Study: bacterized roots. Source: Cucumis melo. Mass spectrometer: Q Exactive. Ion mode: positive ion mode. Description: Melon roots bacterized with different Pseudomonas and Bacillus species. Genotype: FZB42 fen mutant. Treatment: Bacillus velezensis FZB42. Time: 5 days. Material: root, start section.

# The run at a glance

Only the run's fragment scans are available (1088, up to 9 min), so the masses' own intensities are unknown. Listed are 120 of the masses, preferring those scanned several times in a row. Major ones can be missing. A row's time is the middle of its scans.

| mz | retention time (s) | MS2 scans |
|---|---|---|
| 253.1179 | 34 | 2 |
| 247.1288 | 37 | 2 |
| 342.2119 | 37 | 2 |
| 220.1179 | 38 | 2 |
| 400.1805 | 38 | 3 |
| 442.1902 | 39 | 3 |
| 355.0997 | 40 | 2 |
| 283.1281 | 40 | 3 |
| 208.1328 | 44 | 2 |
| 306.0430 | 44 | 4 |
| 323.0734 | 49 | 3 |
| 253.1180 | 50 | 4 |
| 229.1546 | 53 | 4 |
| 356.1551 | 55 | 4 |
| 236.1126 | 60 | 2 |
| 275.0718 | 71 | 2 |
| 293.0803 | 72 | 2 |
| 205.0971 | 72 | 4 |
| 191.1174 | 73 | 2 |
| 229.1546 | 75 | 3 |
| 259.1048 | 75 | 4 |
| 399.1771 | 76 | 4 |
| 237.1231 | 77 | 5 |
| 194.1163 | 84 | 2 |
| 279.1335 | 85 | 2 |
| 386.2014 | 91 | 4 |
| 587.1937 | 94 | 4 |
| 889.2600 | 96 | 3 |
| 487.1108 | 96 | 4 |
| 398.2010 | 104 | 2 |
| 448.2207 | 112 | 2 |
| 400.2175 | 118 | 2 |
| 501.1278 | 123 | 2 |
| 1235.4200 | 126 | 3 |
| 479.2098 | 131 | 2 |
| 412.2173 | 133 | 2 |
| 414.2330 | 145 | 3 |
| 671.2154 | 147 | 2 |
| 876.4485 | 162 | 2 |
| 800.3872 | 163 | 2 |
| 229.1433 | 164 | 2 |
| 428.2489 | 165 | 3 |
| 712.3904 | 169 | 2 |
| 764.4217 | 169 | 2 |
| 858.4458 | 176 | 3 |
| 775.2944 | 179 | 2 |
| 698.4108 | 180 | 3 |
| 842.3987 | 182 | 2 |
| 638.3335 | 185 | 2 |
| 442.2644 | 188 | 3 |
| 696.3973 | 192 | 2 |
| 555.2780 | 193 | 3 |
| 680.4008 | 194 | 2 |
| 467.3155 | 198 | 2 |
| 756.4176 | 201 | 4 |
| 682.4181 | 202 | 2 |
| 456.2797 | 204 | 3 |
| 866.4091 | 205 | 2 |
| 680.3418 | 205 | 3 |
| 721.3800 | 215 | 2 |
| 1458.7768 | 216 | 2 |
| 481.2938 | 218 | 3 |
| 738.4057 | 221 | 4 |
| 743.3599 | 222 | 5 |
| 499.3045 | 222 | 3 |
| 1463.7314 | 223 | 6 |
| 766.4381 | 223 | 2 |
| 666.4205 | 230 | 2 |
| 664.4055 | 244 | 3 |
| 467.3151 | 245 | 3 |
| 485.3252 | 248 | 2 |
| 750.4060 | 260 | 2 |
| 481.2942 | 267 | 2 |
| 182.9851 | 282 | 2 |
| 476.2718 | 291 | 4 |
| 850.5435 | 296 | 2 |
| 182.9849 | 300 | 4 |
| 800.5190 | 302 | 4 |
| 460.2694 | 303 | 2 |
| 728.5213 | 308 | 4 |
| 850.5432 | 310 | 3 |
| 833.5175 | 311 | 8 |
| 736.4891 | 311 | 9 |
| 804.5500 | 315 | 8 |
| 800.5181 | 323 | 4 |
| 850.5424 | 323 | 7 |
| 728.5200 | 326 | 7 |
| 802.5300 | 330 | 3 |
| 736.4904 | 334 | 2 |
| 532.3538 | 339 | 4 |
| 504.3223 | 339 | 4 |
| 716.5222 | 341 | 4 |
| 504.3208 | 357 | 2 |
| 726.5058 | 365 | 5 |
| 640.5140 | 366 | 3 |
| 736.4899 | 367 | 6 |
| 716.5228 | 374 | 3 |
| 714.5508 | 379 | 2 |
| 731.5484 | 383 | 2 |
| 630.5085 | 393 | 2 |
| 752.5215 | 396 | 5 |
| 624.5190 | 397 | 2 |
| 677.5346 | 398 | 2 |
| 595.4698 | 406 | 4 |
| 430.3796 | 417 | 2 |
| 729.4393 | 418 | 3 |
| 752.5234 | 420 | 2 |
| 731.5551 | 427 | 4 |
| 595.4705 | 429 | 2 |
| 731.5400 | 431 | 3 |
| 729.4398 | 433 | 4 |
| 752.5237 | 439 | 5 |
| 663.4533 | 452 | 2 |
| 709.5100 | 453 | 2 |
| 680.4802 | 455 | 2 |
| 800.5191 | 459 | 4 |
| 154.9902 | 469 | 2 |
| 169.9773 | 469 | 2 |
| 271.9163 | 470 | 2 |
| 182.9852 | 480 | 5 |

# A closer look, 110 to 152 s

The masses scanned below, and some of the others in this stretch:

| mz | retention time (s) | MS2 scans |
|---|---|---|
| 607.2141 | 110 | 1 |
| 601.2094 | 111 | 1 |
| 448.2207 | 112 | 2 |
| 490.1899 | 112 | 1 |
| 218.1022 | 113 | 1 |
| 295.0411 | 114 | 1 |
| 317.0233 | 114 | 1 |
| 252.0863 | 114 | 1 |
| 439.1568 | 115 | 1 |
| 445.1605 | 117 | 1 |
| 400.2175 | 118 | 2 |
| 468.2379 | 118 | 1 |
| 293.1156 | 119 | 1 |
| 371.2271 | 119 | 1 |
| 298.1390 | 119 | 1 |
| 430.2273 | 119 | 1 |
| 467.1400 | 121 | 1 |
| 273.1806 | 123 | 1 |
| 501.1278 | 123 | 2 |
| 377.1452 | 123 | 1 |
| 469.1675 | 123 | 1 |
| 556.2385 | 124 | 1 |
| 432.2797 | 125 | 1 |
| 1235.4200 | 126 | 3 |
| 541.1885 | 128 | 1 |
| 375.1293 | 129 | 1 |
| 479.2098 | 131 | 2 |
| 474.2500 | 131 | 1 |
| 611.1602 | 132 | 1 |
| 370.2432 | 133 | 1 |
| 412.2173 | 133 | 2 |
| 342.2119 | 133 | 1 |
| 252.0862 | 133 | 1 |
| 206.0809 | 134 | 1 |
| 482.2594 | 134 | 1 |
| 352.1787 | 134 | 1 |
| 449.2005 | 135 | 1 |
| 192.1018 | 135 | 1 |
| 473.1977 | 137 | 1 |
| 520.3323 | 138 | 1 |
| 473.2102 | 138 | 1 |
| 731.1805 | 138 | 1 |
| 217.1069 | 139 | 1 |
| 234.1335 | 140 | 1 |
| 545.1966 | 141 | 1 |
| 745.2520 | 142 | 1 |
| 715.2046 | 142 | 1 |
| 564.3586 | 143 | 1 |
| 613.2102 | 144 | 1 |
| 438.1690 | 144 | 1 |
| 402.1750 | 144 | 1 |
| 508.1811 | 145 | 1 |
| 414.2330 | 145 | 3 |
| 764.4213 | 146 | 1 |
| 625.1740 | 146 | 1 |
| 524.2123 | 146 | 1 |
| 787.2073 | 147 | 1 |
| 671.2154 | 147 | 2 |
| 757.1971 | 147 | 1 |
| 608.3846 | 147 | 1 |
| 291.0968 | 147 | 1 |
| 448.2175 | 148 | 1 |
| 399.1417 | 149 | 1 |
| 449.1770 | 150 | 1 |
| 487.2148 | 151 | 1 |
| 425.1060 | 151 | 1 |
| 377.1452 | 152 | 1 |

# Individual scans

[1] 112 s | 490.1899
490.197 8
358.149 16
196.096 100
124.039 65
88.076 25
Composition C21H32NO12+; not identified further. Confidence 0.99. Class: Pyridines and derivatives.
Fragment ions:
- 88.076 = C4H10NO+
- 124.039 = C6H6NO2+
- 196.096 = C10H14NO3+
- 358.149 = C16H24NO8+

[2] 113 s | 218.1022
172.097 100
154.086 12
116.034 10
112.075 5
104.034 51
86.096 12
C9H16NO5+; most likely C9H15NO5 as [M+H]+. No structure assigned. Confidence 0.98. Class: Carboxylic acids and derivatives.
Fragment ions:
- 86.096 = C5H12N+
- 104.034 = C3H6NO3+
- 112.075 = C6H10NO+
- 116.034 = C4H6NO3+
- 154.086 = C8H12NO2+ loss of CH2O2 + H2O
- 172.097 = C8H14NO3+ loss of CH2O2
Structure candidates for C9H15NO5 [M+H]+, most likely first:
- 2-[(2-carboxyacetyl)amino]-3-methylpentanoic acid, CCC(C)C(NC(=O)CC(=O)O)C(=O)O (in silico) (12%)
- 2-[(2-carboxyacetyl)amino]-4-methylpentanoic acid, CC(C)CC(NC(=O)CC(=O)O)C(=O)O (in silico) (3%)
- something else (85%)

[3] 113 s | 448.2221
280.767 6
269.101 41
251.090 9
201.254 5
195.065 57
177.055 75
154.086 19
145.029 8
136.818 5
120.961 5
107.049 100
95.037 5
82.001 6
Fragments with one fitting formula: 154.086 C8H12NO2+, 107.049 C7H7O+.

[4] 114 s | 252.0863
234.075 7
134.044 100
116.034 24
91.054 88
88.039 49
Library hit: Phenylacetylaspartic acid; C12H13NO5; [M+H]+; O=C(O)CC(NC(=O)Cc1ccccc1)C(=O)O. (Carboxylic acids and derivatives).
Fragment ions:
- 88.039 = C3H6NO2+
- 91.054 = C7H7+ benzyl/tropylium
- 116.034 = C4H6NO3+
- 134.044 = C4H8NO4+ (*NC(CC(=O)O)C(=O)O)
- 234.075 = C12H12NO4+ loss of H2O

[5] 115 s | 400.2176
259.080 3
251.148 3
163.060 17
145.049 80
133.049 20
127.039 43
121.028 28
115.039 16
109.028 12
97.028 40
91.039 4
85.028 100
C16H34NO10+; most likely C16H30O10 as [M+NH4]+. No structure assigned. Confidence 0.99. Class: Fatty Acyls.
Fragment ions:
- 85.028 = C4H5O2+
- 97.028 = C5H5O2+
- 109.028 = C6H5O2+
- 115.039 = C5H7O3+
- 121.028 = C7H5O2+
- 127.039 = C6H7O3+
- 133.049 = C5H9O4+
- 145.049 = C6H9O4+
- 163.060 = C6H11O5+
Structure candidates for C16H30O10 [M+NH4]+, most likely first:
- CC(C)CCOC1OC(COC2OCC(O)C(O)C2O)C(O)C(O)C1O (13%)
- CCCCCOC1OC(COC2OCC(O)C(O)C2O)C(O)C(O)C1O (in silico) (7%)
- something else (80%)

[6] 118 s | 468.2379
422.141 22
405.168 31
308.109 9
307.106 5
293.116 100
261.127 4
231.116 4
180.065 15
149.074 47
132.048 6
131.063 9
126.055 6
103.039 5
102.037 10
Fragments with one fitting formula: 126.055 C6H8NO2+, 103.039 C4H7O3+.

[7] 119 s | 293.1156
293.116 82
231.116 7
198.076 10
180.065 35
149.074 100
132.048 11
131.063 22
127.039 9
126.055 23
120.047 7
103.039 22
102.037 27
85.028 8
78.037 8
Composition C11H21N2O5S+; not identified further. Confidence 0.91.
Fragment ions:
- 78.037 = C2H8NS+
- 85.028 = C4H5O2+
- 102.037 = C4H8NS+
- 103.039 = C4H7O3+
- 120.047 = C4H10NOS+
- 126.055 = C6H8NO2+
- 127.039 = C6H7O3+
- 131.063 = C5H11N2S+
- 132.048 = C5H10NOS+
- 149.074 = C5H13N2OS+
- 180.065 = C9H10NO3+
- 198.076 = C9H12NO4+
- 231.116 = C10H19N2O2S+ loss of CH2O3
- 293.116 = C11H21N2O5S+ (precursor)

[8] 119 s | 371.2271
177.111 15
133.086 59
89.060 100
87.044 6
C16H34O9, seen as [M+H]+; assigned to Octaethylene glycol, OCCOCCOCCOCCOCCOCCOCCOCCO. Confidence 0.92. Class: Organooxygen compounds.
Fragment ions:
- 87.044 = C4H7O2+
- 89.060 = C4H9O2+ (*CCOCCO)
- 133.086 = C6H13O3+ (*CCOCCOCCO)
- 177.111 = C8H17O4+ (*CCOCCOCCOCCO)
Structure candidates for C16H34O9 [M+H]+, most likely first:
- Octaethylene glycol, OCCOCCOCCOCCOCCOCCOCCOCCO (92%)
- something else (8%)

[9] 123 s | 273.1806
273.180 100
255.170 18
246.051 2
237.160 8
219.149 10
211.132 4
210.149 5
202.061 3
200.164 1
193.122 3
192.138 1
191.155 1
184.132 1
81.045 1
C13H25N2O4+; most likely C13H24N2O4 as [M+H]+. No structure assigned. Confidence 0.87.
Fragment ions:
- 81.045 = C4H5N2+
- 184.132 = C10H18NO2+ loss of C3H7NO2
- 191.155 = C12H19N2+
- 192.138 = C12H18NO+
- 193.122 = C12H17O2+
- 200.164 = C11H22NO2+ loss of C2H3NO2
- 210.149 = C12H20NO2+ loss of CH5NO2
- 211.132 = C12H19O3+ loss of CH6N2O
- 219.149 = C13H19N2O+ loss of 3 H2O
- 237.160 = C13H21N2O2+ loss of 2 H2O
- 255.170 = C13H23N2O3+ loss of H2O
- 273.180 = C13H25N2O4+ (precursor)

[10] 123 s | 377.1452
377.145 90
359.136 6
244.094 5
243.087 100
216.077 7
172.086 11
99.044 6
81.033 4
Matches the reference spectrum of Riboflavin. Formula C17H20N4O6, ion [M+H]+, structure Cc1cc2nc3c(=O)[nH]c(=O)nc-3n(CC(O)C(O)C(O)CO)c2cc1C. Compound class: Pteridines and derivatives.
Fragment ions:
- 81.033 = C5H5O+
- 99.044 = C5H7O2+
- 172.086 = C10H10N3+
- 216.077 = C11H10N3O2+
- 359.136 = C17H19N4O5+ loss of H2O
- 377.145 = C17H21N4O6+ (precursor)

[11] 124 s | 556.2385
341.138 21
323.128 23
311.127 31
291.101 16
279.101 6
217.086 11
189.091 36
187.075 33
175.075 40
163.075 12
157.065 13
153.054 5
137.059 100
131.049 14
[M+NH4]+ of C26H34O12; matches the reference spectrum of COc1cc(C(O)C2COC(c3ccc(OC4OC(CO)C(O)C(O)C4O)c(OC)c3)C2CO)ccc1O. Regioisomers cannot be ruled out by MS2. (Lignan glycosides).
Fragment ions:
- 137.059 = C8H9O2+
- 153.054 = C8H9O3+
- 157.065 = C11H9O+
- 163.075 = C10H11O2+
- 175.075 = C11H11O2+
- 187.075 = C12H11O2+
- 189.091 = C12H13O2+
- 217.086 = C13H13O3+
- 279.101 = C18H15O3+
- 291.101 = C19H15O3+

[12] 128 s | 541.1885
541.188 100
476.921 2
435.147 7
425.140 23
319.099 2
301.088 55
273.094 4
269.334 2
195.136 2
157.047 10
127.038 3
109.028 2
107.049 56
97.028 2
C23H34NaO13+; most likely C23H34O13 as [M+Na]+. No structure assigned. Confidence 0.99.
Fragment ions:
- 107.049 = C7H7O+
- 109.028 = C6H5O2+
- 127.038 = C6H7O3+
- 157.047 = C5H10NaO4+
- 273.094 = C10H18NaO7+
- 301.088 = C11H18NaO8+
- 425.140 = C18H26NaO10+
- 541.188 = C23H34NaO13+ (precursor)

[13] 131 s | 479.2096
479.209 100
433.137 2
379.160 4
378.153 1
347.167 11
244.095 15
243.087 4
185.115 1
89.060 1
C19H36NaO12+; most likely C19H36O12 as [M+Na]+. No structure assigned. Confidence 0.91. Class: Organooxygen compounds. Another ion of the same compound would help confirm this.
Fragment ions:
- 89.060 = C4H9O2+
- 185.115 = C8H18NaO3+
- 244.095 = C11H16O6+•
- 347.167 = C14H28NaO8+
- 379.160 = C16H27O10+
- 479.209 = C19H36NaO12+ (precursor)

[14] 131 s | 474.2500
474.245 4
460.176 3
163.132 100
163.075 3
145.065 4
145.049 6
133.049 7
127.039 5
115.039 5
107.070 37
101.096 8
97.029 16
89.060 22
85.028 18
Formula candidates: C26H36NO7+, score 0.19. Fragments with one fitting formula: 163.132 C8H19O3+, 127.039 C6H7O3+, 107.070 C4H11O3+, 101.096 C6H13O+, 97.029 C5H5O2+, 89.060 C4H9O2+, 85.028 C4H5O2+.

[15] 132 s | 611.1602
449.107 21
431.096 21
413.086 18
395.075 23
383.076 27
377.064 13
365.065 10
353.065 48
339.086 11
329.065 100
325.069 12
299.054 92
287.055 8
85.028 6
Composition C27H31O16+; not identified further. Confidence 1.00. Class: Flavonoids.
Fragment ions:
- 85.028 = C4H5O2+
- 287.055 = C15H11O6+
- 299.054 = C16H11O6+
- 325.069 = C18H13O6+
- 329.065 = C17H13O7+
- 339.086 = C19H15O6+
- 353.065 = C19H13O7+
- 383.076 = C20H15O8+
- 413.086 = C21H17O9+
- 431.096 = C21H19O10+
- 449.107 = C21H21O11+

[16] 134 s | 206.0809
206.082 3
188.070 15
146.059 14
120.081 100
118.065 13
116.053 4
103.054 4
Composition C11H12NO3+; not identified further. May be an in-source fragment. Confidence 1.00.
Fragment ions:
- 118.065 = C8H8N+ loss of C3H4O3
- 120.081 = C8H10N+ loss of C3H2O3
- 146.059 = C9H8NO+ loss of C2H4O2
- 188.070 = C11H10NO2+ loss of H2O
- 206.082 = C11H12NO3+ (precursor)

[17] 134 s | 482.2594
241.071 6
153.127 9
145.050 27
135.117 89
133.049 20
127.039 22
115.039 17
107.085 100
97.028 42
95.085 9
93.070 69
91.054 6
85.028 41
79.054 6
C21H40NO11+; most likely C21H36O11 as [M+NH4]+. No structure assigned. Confidence 0.98. Class: Prenol lipids.
Fragment ions:
- 79.054 = C6H7+
- 85.028 = C4H5O2+
- 91.054 = C7H7+
- 93.070 = C7H9+
- 95.085 = C7H11+
- 97.028 = C5H5O2+
- 107.085 = C8H11+
- 115.039 = C5H7O3+
- 127.039 = C6H7O3+
- 133.049 = C5H9O4+
- 135.117 = C10H15+
- 145.050 = C6H9O4+
- 153.127 = C10H17O+
- 241.071 = C11H13O6+

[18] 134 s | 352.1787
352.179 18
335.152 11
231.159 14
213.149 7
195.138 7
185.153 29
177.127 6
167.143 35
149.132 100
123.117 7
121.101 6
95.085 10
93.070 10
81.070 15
Precursor ion composition C15H30NO6S+; no structure assigned.
Fragment ions:
- 81.070 = C6H9+
- 93.070 = C7H9+
- 95.085 = C7H11+
- 121.101 = C9H13+
- 123.117 = C9H15+
- 149.132 = C11H17+
- 167.143 = C11H19O+
- 177.127 = C12H17O+
- 185.153 = C11H21O2+
- 195.138 = C12H19O2+
- 213.149 = C12H21O3+
- 231.159 = C12H23O4+
- 335.152 = C15H27O6S+ loss of NH3
- 352.179 = C15H30NO6S+ (precursor)

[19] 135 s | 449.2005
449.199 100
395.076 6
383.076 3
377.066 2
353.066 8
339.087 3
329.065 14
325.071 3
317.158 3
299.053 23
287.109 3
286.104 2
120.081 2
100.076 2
Neutral losses: C5H8O4 to 317.158. Fragments with one fitting formula: 120.081 C8H10N+, 100.076 C5H10NO+.

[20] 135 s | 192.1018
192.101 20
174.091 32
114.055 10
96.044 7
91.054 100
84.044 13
Composition C11H14NO2+; not identified further. Confidence 1.00.
Fragment ions:
- 84.044 = C4H6NO+
- 91.054 = C7H7+
- 96.044 = C5H6NO+ loss of C6H8O
- 114.055 = C5H8NO2+ loss of C6H6
- 174.091 = C11H12NO+ loss of H2O
- 192.101 = C11H14NO2+ (precursor)

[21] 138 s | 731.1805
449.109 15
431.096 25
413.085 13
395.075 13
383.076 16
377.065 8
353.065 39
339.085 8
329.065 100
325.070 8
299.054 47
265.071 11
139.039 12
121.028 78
C34H35O18+; most likely C34H34O18 as [M+H]+. No structure assigned. Confidence 1.00. Class: Flavonoids.
Fragment ions:
- 121.028 = C7H5O2+
- 139.039 = C7H7O3+
- 265.071 = C13H13O6+
- 299.054 = C16H11O6+
- 325.070 = C18H13O6+
- 329.065 = C17H13O7+
- 339.085 = C19H15O6+
- 353.065 = C19H13O7+
- 377.065 = C21H13O7+
- 383.076 = C20H15O8+
- 395.075 = C21H15O8+
- 413.085 = C21H17O9+
- 431.096 = C21H19O10+
- 449.109 = C21H21O11+

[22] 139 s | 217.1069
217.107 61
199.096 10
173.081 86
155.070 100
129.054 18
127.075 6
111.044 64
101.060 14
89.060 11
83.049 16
Composition C10H17O5+; not identified further. Confidence 0.99.
Fragment ions:
- 83.049 = C5H7O+
- 89.060 = C4H9O2+
- 101.060 = C5H9O2+
- 111.044 = C6H7O2+
- 127.075 = C7H11O2+ loss of C3H6O3
- 129.054 = C6H9O3+ loss of C4H8O2
- 155.070 = C8H11O3+ loss of C2H6O2
- 173.081 = C8H13O4+ loss of C2H4O
- 199.096 = C10H15O4+ loss of H2O
- 217.107 = C10H17O5+ (precursor)

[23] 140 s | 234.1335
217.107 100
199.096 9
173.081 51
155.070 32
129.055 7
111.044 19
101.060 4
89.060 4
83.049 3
Composition C10H20NO5+; not identified further. Confidence 1.00.
Fragment ions:
- 111.044 = C6H7O2+
- 129.055 = C6H9O3+
- 155.070 = C8H11O3+
- 173.081 = C8H13O4+ loss of C2H7NO
- 199.096 = C10H15O4+ loss of H2O + NH3
- 217.107 = C10H17O5+ loss of NH3

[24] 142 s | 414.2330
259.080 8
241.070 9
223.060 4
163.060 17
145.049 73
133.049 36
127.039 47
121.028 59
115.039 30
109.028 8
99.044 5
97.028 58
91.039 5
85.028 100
C17H36NO10+; most likely C17H32O10 as [M+NH4]+. No structure assigned. Confidence 0.99. Class: Fatty Acyls.
Fragment ions:
- 85.028 = C4H5O2+
- 91.039 = C3H7O3+
- 97.028 = C5H5O2+
- 99.044 = C5H7O2+
- 109.028 = C6H5O2+
- 115.039 = C5H7O3+
- 121.028 = C7H5O2+
- 127.039 = C6H7O3+
- 133.049 = C5H9O4+
- 145.049 = C6H9O4+
- 163.060 = C6H11O5+
- 223.060 = C11H11O5+
Structure candidates for C17H32O10 [M+NH4]+, most likely first:
- hexyl 6-O-pentopyranosylhexopyranoside, CCCCCCOC1OC(COC2OCC(O)C(O)C2O)C(O)C(O)C1O (42%)
- 1-Hexanol arabinosylglucoside, CCCCCCOC1OC(COC2OC(CO)C(O)C2O)C(O)C(O)C1O (9%)
- something else (49%)

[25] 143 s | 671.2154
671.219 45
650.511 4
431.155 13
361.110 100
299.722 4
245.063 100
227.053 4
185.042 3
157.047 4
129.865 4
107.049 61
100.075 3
C28H40NaO17+; most likely C28H40O17 as [M+Na]+. No structure assigned. Confidence 0.99.
Fragment ions:
- 107.049 = C7H7O+
- 245.063 = C8H14NaO7+
- 361.110 = C13H22NaO10+
- 431.155 = C19H27O11+
- 671.219 = C28H40NaO17+ (precursor)

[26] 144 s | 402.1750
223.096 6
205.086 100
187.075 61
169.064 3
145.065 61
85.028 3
C18H28NO9+; most likely C18H24O9 as [M+NH4]+. No structure assigned. Confidence 0.99.
Fragment ions:
- 145.065 = C10H9O+
- 187.075 = C12H11O2+
- 205.086 = C12H13O3+
- 223.096 = C12H15O4+

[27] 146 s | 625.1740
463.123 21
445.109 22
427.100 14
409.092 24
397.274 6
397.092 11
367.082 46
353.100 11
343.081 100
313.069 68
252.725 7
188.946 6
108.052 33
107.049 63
Composition C28H33O16+; not identified further. Confidence 1.00. Class: Flavonoids.
Fragment ions:
- 107.049 = C7H7O+
- 313.069 = C17H13O6+
- 343.081 = C18H15O7+
- 353.100 = C20H17O6+
- 367.082 = C20H15O7+
- 397.092 = C21H17O8+
- 427.100 = C22H19O9+
- 463.123 = C22H23O11+

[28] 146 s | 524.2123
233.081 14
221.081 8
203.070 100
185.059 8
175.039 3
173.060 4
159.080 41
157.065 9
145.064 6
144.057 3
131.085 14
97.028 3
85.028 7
C25H34NO11+; most likely C25H30O11 as [M+NH4]+. No structure assigned. Confidence 0.99.
Fragment ions:
- 85.028 = C4H5O2+
- 131.085 = C10H11+
- 145.064 = C10H9O+
- 157.065 = C11H9O+
- 159.080 = C11H11O+
- 173.060 = C11H9O2+
- 185.059 = C12H9O2+
- 203.070 = C12H11O3+
- 221.081 = C12H13O4+
- 233.081 = C13H13O4+

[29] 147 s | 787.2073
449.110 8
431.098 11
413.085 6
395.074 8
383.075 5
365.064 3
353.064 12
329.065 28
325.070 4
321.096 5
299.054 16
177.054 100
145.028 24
[M+H]+ of C37H38O19: COc1cc(C=CC(=O)OCC2OC(OC3C(c4c(O)cc5oc(-c6ccc(O)c(O)c6)cc(=O)c5c4O)OC(CO)C(O)C3O)C(O)C(O)C2O)ccc1O, or an isomer much like it. Confidence 0.99. Class: Flavonoids.
Fragment ions:
- 145.028 = C9H5O2+
- 177.054 = C10H9O3+
- 299.054 = C16H11O6+
- 321.096 = C16H17O7+
- 329.065 = C17H13O7+
- 353.064 = C19H13O7+
- 383.075 = C20H15O8+
- 395.074 = C21H15O8+
- 413.085 = C21H17O9+
- 431.098 = C21H19O10+
Structure candidates for C37H38O19 [M+H]+, most likely first:
- COc1cc(C=CC(=O)OCC2OC(OC3C(c4c(O)cc5oc(-c6ccc(O)c(O)c6)cc(=O)c5c4O)OC(CO)C(O)C3O)C(O)C(O)C2O)ccc1O (19%)
- 7-O-(6-feruoylglucosyl)isoorientin, COc1cc(C=CC(=O)OCC2OC(Oc3cc4oc(-c5ccc(O)c(O)c5)cc(=O)c4c(O)c3C3OC(CO)C(O)C(O)C3O)C(O)C(O)C2O)ccc1O (8%)
- something else (73%)

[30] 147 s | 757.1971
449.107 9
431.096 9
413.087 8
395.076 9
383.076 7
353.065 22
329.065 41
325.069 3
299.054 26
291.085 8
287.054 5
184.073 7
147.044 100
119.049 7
[M+H]+ of C36H36O18: Isoorientin 2''-[p-coumaroyl-(->6)-glucoside], O=C(C=Cc1ccc(O)cc1)OCC1OC(OC2C(c3c(O)cc4oc(-c5ccc(O)c(O)c5)cc(=O)c4c3O)OC(CO)C(O)C2O)C(O)C(O)C1O, or an isomer much like it. Confidence 0.99. Class: Flavonoids.
Fragment ions:
- 119.049 = C8H7O+
- 147.044 = C9H7O2+
- 287.054 = C15H11O6+
- 291.085 = C15H15O6+
- 299.054 = C16H11O6+
- 329.065 = C17H13O7+
- 353.065 = C19H13O7+
- 383.076 = C20H15O8+
- 395.076 = C21H15O8+
- 413.087 = C21H17O9+
- 431.096 = C21H19O10+
- 449.107 = C21H21O11+
Structure candidates for C36H36O18 [M+H]+, most likely first:
- Isoorientin 2''-[p-coumaroyl-(->6)-glucoside], O=C(C=Cc1ccc(O)cc1)OCC1OC(OC2C(c3c(O)cc4oc(-c5ccc(O)c(O)c5)cc(=O)c4c3O)OC(CO)C(O)C2O)C(O)C(O)C1O (10%)
- O=C(C=Cc1ccc(O)cc1)OCC1OC(Oc2cc3oc(-c4ccc(O)c(O)c4)cc(=O)c3c(O)c2C2OC(CO)C(O)C(O)C2O)C(O)C(O)C1O (in silico) (7%)
- something else (83%)

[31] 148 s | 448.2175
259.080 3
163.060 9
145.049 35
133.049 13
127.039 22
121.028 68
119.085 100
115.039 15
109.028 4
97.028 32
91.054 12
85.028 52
C20H34NO10+; most likely C20H30O10 as [M+NH4]+. No structure assigned. Confidence 1.00.
Fragment ions:
- 85.028 = C4H5O2+
- 91.054 = C7H7+
- 97.028 = C5H5O2+
- 115.039 = C5H7O3+
- 119.085 = C9H11+
- 121.028 = C7H5O2+
- 127.039 = C6H7O3+
- 133.049 = C5H9O4+
- 145.049 = C6H9O4+
- 163.060 = C6H11O5+
Structure candidates for C20H30O10 [M+NH4]+, most likely first:
- CC(COC1OC(COC2OCC(O)C(O)C2O)C(O)C(O)C1O)c1ccccc1 (in silico) (9%)
- OC1COC(OCC2OC(OCCCc3ccccc3)C(O)C(O)C2O)C(O)C1O (in silico) (3%)
- something else (88%)

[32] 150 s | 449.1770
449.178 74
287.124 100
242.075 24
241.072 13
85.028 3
Formula candidates: C19H33N2O6S2+, score 0.21. Neutral losses: C6H10O5 to 287.124.

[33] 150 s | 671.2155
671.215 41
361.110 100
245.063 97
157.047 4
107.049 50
C28H40NaO17+; most likely C28H40O17 as [M+Na]+. No structure assigned. Confidence 0.99.
Fragment ions:
- 107.049 = C7H7O+
- 245.063 = C8H14NaO7+
- 361.110 = C13H22NaO10+
- 671.215 = C28H40NaO17+ (precursor)

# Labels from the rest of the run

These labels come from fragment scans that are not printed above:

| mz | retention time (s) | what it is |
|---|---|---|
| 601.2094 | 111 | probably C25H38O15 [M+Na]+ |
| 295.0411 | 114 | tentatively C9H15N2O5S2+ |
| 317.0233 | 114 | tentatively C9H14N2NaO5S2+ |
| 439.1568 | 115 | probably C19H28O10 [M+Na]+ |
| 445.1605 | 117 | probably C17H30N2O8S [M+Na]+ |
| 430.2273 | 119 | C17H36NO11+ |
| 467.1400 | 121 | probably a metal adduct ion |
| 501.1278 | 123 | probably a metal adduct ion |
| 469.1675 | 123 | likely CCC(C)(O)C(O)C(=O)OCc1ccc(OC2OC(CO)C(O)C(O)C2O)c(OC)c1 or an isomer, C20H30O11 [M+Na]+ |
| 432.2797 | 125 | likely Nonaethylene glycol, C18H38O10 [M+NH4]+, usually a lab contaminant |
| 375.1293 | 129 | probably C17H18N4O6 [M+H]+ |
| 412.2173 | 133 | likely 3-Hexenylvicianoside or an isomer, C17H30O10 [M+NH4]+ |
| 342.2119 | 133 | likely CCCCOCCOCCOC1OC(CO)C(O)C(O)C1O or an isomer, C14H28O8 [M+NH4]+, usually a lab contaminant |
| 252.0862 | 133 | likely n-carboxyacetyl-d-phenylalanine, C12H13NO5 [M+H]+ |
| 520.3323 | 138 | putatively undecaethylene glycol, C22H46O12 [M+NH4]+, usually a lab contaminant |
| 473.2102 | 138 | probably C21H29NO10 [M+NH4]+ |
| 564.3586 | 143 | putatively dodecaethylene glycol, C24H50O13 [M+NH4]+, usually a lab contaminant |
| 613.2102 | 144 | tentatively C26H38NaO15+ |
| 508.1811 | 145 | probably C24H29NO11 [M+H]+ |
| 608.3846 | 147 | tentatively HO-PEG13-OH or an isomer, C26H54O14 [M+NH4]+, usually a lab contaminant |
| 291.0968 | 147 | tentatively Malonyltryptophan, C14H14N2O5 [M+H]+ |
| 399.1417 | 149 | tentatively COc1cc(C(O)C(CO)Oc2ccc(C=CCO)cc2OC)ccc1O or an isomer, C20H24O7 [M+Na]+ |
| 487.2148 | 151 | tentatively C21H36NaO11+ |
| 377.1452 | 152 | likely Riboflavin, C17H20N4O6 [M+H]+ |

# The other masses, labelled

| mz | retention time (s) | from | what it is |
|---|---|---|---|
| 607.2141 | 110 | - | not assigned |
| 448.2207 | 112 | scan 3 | not assigned |
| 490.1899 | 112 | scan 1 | C21H32NO12+ |
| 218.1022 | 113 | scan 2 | probably C9H15NO5 [M+H]+ |
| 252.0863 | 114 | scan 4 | putatively Phenylacetylaspartic acid, C12H13NO5 [M+H]+ |
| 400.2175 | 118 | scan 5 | probably C16H30O10 [M+NH4]+ |
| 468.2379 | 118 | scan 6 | not assigned |
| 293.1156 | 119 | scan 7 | C11H21N2O5S+ |
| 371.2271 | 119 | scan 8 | Octaethylene glycol, C16H34O9 [M+H]+, usually a lab contaminant |
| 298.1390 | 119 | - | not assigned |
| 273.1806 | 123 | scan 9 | probably C13H24N2O4 [M+H]+ |
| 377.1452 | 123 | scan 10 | putatively Riboflavin, C17H20N4O6 [M+H]+ |
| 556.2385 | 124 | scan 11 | putatively COc1cc(C(O)C2COC(c3ccc(OC4OC(CO)C(O)C(O)C4O)c(OC)c3)C2CO)ccc1O or an isomer, C26H34O12 [M+NH4]+ |
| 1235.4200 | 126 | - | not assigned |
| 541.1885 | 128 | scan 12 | probably C23H34O13 [M+Na]+ |
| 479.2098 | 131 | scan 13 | probably C19H36O12 [M+Na]+ |
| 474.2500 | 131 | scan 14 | not assigned |
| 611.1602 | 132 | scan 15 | C27H31O16+ |
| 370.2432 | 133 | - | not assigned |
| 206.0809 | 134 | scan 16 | C11H12NO3+ |
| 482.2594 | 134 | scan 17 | probably C21H36O11 [M+NH4]+ |
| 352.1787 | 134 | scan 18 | C15H30NO6S+ |
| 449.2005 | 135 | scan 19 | not assigned |
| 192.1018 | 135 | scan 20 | C11H14NO2+ |
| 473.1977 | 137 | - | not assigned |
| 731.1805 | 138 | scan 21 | probably C34H34O18 [M+H]+ |
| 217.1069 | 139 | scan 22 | C10H17O5+ |
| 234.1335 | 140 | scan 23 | C10H20NO5+ |
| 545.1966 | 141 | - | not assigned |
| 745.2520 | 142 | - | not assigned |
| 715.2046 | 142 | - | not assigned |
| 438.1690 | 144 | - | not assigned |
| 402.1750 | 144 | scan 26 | probably C18H24O9 [M+NH4]+ |
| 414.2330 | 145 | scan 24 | probably C17H32O10 [M+NH4]+ |
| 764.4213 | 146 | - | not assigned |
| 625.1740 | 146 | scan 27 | C28H33O16+ |
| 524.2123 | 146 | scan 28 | probably C25H30O11 [M+NH4]+ |
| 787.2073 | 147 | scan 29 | COc1cc(C=CC(=O)OCC2OC(OC3C(c4c(O)cc5oc(-c6ccc(O)c(O)c6)cc(=O)c5c4O)OC(CO)C(O)C3O)C(O)C(O)C2O)ccc1O or an isomer, C37H38O19 [M+H]+ |
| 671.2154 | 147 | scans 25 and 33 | probably C28H40O17 [M+Na]+ |
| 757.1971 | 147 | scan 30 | Isoorientin 2''-[p-coumaroyl-(->6)-glucoside] or an isomer, C36H36O18 [M+H]+ |
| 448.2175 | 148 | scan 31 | probably C20H30O10 [M+NH4]+ |
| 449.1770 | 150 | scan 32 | not assigned |
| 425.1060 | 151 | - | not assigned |